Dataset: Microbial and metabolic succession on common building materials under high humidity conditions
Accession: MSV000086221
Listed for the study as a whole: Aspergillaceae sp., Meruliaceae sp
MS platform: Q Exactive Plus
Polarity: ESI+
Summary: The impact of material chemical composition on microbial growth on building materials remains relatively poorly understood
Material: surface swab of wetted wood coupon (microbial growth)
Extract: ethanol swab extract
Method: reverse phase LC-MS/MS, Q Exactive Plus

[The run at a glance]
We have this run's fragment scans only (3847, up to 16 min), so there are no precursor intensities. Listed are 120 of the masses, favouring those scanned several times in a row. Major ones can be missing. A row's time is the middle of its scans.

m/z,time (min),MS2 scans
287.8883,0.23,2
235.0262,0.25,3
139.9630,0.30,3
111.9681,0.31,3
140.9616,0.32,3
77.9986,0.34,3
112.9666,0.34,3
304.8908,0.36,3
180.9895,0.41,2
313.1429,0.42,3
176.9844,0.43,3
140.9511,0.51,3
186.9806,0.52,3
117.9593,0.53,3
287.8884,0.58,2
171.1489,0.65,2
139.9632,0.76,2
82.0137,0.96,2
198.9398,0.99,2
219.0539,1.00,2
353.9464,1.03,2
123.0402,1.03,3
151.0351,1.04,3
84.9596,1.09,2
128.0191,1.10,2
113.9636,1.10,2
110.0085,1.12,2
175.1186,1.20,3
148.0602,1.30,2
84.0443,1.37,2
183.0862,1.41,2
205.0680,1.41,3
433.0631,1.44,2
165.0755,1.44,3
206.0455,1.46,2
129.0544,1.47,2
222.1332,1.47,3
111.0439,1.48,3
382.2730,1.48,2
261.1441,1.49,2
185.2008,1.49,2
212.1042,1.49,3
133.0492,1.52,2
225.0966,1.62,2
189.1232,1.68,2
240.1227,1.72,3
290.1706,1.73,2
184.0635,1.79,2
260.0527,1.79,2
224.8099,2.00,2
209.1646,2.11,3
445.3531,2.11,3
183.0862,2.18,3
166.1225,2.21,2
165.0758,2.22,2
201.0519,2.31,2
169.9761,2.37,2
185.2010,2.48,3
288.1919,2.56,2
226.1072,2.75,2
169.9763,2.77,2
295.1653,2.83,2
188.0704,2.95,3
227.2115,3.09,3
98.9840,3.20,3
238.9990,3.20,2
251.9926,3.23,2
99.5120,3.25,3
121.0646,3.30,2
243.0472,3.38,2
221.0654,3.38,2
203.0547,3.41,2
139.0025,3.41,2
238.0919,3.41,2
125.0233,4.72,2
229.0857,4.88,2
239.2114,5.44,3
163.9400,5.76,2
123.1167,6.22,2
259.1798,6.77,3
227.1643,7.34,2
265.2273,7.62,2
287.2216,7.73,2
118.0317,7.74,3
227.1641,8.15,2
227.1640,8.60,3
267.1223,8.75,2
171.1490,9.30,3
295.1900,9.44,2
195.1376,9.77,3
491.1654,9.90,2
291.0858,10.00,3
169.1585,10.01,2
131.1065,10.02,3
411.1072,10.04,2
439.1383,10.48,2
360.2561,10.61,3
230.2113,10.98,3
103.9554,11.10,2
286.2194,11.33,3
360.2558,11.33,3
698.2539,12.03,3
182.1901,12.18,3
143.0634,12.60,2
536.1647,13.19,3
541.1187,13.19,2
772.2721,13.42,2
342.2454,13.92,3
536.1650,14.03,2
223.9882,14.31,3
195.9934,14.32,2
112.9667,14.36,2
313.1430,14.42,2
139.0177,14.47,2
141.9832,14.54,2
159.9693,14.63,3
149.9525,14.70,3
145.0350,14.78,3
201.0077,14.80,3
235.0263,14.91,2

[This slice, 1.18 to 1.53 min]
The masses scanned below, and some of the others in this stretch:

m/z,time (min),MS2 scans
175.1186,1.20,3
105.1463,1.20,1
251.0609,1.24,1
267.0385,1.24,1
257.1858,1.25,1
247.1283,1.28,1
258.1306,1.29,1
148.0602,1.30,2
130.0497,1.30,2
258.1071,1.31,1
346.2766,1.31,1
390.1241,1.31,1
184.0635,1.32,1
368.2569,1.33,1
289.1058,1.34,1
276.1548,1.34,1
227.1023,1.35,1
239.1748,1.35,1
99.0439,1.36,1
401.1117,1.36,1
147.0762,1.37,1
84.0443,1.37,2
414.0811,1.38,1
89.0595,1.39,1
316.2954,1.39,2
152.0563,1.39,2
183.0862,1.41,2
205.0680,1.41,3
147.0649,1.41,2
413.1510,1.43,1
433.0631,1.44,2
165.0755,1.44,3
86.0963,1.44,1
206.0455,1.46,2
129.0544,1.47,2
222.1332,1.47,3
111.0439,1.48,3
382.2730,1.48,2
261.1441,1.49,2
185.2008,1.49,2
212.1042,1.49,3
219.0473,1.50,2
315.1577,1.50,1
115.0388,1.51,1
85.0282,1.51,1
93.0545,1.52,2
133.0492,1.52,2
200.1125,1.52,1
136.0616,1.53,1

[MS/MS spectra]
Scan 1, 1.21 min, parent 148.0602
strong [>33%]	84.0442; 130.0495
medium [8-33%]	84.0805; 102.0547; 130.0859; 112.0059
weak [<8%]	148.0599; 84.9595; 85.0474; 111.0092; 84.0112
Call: [M+H]+ of C5H9NO4, probably glutamic acid, NC(CCC(=O)O)C(=O)O. Likely class: Carboxylic acids and derivatives.
Candidates for C5H9NO4 [M+H]+, with the chance of each: glutamic acid, NC(CCC(=O)O)C(=O)O, p=0.90 | other, p=0.10
Peak assignments: 84.0442 C4H6NO+ (loss of CH2O2 + H2O) | 102.0547 C4H8NO2+ (loss of CH2O2) | 130.0495 C5H8NO3+ (loss of H2O) | 148.0599 C5H10NO4+ (precursor)

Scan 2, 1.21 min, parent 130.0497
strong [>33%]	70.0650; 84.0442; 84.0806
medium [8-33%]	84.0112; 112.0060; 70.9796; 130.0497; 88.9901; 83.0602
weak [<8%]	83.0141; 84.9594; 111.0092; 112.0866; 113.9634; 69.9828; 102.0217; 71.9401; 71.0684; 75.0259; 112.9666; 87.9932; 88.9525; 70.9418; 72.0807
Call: C5H8NO3+; most likely C5H7NO3 as [M+H]+. No structure assigned.
Peak assignments: 84.0442 C4H6NO+ (loss of CH2O2) | 130.0497 C5H8NO3+ (precursor)

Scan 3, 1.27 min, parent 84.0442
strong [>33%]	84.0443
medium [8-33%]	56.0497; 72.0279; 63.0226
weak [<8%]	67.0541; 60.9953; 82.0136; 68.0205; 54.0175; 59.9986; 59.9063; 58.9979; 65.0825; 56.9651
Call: Ion formula C4H6NO+; adduct and structure open. May be an in-source fragment.
Peak assignments: 56.0497 C3H6N+ (loss of CO) | 84.0443 C4H6NO+ (precursor)

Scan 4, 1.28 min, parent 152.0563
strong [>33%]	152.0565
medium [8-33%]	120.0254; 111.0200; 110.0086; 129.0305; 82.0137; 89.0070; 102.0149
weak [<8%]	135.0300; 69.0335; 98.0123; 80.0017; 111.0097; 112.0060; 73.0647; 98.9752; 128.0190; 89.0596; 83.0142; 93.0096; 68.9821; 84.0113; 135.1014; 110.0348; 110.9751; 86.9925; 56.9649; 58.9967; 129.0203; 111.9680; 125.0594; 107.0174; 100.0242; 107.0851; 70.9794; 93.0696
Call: Ion formula probably C5H6N5O+.

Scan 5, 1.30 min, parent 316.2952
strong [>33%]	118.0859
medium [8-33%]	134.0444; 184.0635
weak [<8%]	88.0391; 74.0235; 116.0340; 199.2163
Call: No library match. Candidate ion formulas, none certain: C17H38N3O2+ 0.29. Small ions: 118.0859 C5H12NO2+, 88.0391 C3H6NO2+.

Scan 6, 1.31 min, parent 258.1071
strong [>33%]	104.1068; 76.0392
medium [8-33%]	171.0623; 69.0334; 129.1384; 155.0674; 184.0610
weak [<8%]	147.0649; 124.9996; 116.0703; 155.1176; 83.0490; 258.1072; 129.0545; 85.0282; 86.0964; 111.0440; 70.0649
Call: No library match. No formula scored well. Small ions: 155.1176 C8H15N2O+, 147.0649 C6H11O4+, 116.0703 C5H10NO2+, 104.1068 C5H14NO+, 83.0490 C5H7O+, 76.0392 C2H6NO2+, 69.0334 C4H5O+.

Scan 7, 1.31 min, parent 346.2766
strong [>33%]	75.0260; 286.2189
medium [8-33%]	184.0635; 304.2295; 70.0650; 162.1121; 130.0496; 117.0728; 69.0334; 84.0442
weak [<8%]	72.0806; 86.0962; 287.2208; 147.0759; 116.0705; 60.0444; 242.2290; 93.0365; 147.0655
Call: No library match. No formula scored well. Losses from the precursor: C3H6 to 304.2295. Small ions: 130.0496 C5H8NO3+, 86.0962 C5H12N+, 84.0442 C4H6NO+, 72.0806 C4H10N+, 70.0650 C4H8N+, 69.0334 C4H5O+.

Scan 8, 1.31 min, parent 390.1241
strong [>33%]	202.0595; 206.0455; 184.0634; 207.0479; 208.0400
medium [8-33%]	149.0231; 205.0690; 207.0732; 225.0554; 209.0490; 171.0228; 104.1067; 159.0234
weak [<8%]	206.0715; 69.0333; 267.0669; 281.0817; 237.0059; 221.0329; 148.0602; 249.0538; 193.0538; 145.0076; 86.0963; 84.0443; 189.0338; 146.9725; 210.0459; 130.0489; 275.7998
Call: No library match. No formula scored well. Small ions: 104.1067 C5H14NO+, 69.0333 C4H5O+.

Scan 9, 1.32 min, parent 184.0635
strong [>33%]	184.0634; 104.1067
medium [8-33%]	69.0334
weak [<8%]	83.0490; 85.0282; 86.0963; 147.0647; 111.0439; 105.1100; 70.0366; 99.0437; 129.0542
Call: Ion formula probably C5H14NO4S+. Likely class: Organic sulfuric acids and derivatives.
Peak assignments: 69.0334 C4H5O+ | 83.0490 C5H7O+ | 85.0282 C4H5O2+ | 86.0963 C5H12N+ (loss of H2O4S) | 104.1067 C5H14NO+ (loss of SO3) | 184.0634 C5H14NO4S+ (precursor)

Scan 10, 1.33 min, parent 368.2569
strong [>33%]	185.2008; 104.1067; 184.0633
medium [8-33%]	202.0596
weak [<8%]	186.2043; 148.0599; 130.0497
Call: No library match. No formula scored well. Small ions: 130.0497 C5H8NO3+, 104.1067 C5H14NO+.

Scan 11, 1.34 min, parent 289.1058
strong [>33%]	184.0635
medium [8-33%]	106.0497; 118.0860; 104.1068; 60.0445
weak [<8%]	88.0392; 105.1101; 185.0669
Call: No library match. Candidate ion formulas, none certain: C11H18ClN4O3+ 0.12; C15H14N4NaO+ 0.08. Small ions: 118.0860 C5H12NO2+, 106.0497 C3H8NO3+, 104.1068 C5H14NO+, 60.0445 C2H6NO+.

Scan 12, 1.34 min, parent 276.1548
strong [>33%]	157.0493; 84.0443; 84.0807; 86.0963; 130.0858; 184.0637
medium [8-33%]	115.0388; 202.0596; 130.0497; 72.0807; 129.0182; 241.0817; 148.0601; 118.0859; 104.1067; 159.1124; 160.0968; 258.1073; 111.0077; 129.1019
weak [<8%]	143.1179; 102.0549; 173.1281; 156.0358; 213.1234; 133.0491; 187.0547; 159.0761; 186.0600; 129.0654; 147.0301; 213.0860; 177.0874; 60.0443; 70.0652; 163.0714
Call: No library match. No formula scored well. Small ions: 173.1281 C8H17N2O2+, 160.0968 C7H14NO3+, 159.1124 C7H15N2O2+, 159.0761 C6H11N2O3+, 157.0493 C7H9O4+, 143.1179 C7H15N2O+, 130.0858 C6H12NO2+, 130.0497 C5H8NO3+, 129.1019 C6H13N2O+, 129.0654 C5H9N2O2+, 129.0182 C5H5O4+, 118.0859 C5H12NO2+, 115.0388 C5H7O3+, 104.1067 C5H14NO+, 102.0549 C4H8NO2+, 86.0963 C5H12N+, 84.0807 C5H10N+, 84.0443 C4H6NO+, 72.0807 C4H10N+.

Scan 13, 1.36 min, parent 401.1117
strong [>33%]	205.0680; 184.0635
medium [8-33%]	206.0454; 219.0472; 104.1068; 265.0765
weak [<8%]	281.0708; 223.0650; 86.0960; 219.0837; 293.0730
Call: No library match. No formula scored well. Small ions: 104.1068 C5H14NO+, 86.0960 C5H12N+.

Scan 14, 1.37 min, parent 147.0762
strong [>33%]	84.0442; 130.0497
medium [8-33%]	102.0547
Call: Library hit: Glutamine; C5H10N2O3; [M+H]+; N=C(O)CCC(N)C(=O)O. Belongs to Carboxylic acids and derivatives.
Peak assignments: 84.0442 C4H6NO+ (loss of CH5NO2) | 102.0547 C4H8NO2+ (loss of CH3NO) | 130.0497 C5H8NO3+ (loss of NH3)

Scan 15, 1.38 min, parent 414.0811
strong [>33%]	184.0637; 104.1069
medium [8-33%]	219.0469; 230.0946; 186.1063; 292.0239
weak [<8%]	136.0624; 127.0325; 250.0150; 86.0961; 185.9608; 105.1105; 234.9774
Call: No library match. Candidate ion formulas, none certain: C12H20N3O11S+ 0.32. Small ions: 104.1069 C5H14NO+.

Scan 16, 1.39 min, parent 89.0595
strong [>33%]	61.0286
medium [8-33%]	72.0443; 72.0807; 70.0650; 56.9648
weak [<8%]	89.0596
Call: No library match. No formula scored well. Losses from the precursor: C2H4 to 61.0286. Small ions: 61.0286 C2H5O2+.

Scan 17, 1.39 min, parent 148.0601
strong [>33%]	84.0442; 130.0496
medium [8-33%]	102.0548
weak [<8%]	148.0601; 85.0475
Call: glutamic acid, C5H9NO4, [M+H]+, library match (level 2). SMILES NC(CCC(=O)O)C(=O)O. Class: Organic acids and derivatives / Carboxylic acids and derivatives.
Peak assignments: 84.0442 C4H6NO+ (loss of CH2O2 + H2O) | 102.0548 C4H8NO2+ (loss of CH2O2) | 130.0496 C5H8NO3+ (loss of H2O) | 148.0601 C5H10NO4+ (precursor)

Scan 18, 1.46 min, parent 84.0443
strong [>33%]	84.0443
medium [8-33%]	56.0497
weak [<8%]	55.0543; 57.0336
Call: Ion formula C4H6NO+; adduct and structure open. A better scan would help confirm this.
Peak assignments: 56.0497 C3H6N+ (loss of CO) | 57.0336 C3H5O+ (loss of HCN) | 84.0443 C4H6NO+ (precursor)

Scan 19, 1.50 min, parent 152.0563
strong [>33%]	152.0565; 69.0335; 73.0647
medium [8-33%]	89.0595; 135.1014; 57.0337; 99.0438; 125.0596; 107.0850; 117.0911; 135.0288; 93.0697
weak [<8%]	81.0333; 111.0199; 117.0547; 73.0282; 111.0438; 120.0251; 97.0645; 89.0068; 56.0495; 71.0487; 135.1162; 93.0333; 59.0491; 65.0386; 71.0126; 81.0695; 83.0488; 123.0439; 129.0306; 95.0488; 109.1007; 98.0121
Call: Ion formula probably C5H6N5O+.

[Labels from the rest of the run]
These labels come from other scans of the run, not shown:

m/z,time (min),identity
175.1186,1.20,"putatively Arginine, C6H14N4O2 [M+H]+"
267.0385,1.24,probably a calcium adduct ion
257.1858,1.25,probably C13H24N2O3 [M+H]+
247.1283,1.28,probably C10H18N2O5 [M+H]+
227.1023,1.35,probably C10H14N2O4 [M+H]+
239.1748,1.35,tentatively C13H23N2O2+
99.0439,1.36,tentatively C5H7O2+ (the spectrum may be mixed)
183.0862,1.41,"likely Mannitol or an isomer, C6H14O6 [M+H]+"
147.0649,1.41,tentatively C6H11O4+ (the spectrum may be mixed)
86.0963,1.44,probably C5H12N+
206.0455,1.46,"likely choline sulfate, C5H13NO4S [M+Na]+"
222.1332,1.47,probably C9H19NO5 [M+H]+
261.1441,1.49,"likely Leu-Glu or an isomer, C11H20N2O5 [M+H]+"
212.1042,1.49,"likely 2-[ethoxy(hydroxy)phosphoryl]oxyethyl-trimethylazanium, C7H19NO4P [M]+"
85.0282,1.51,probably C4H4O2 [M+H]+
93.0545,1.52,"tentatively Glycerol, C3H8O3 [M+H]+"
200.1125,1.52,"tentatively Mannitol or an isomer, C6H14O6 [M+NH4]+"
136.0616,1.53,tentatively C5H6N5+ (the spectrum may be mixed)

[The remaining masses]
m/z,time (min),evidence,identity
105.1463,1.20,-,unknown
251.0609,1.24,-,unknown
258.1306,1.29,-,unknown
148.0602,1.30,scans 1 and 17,"likely glutamic acid, C5H9NO4 [M+H]+"
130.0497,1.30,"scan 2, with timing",probably [M+H-NH3]+ of the molecule that gives 147.0762 (putatively Glutamine)
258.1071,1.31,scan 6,unknown
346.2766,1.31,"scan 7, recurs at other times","unknown (perhaps background, or a peak's tail)"
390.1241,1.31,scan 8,unknown
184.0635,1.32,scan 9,tentatively C5H14NO4S+
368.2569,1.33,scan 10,unknown
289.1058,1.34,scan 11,unknown
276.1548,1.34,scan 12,unknown
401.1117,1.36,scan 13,unknown
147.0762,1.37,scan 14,"putatively Glutamine, C5H10N2O3 [M+H]+"
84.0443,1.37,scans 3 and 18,C4H6NO+
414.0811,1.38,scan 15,unknown
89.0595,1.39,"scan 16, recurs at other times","unknown (perhaps background, or a peak's tail)"
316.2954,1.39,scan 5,unknown
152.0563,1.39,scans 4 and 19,tentatively C5H6N5O+
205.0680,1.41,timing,probably [M+Na]+ of the molecule that gives 183.0862 (likely Mannitol or an isomer)
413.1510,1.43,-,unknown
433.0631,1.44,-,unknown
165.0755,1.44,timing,probably [M+H-H2O]+ of the molecule that gives 183.0862 (likely Mannitol or an isomer)
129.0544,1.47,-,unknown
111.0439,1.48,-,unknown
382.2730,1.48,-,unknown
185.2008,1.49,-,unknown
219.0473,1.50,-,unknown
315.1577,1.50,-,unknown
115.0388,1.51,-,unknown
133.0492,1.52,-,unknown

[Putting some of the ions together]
- At 1.37 min, 2 masses probably come from one molecule, putatively Glutamine (C5H10N2O3): 147.0762 [M+H]+ and 130.0497 [M+H-NH3]+.
- At 1.41 min, 3 masses probably come from one molecule, likely Mannitol or an isomer (C6H14O6): 183.0862 [M+H]+, 205.0680 [M+Na]+ and 165.0755 [M+H-H2O]+.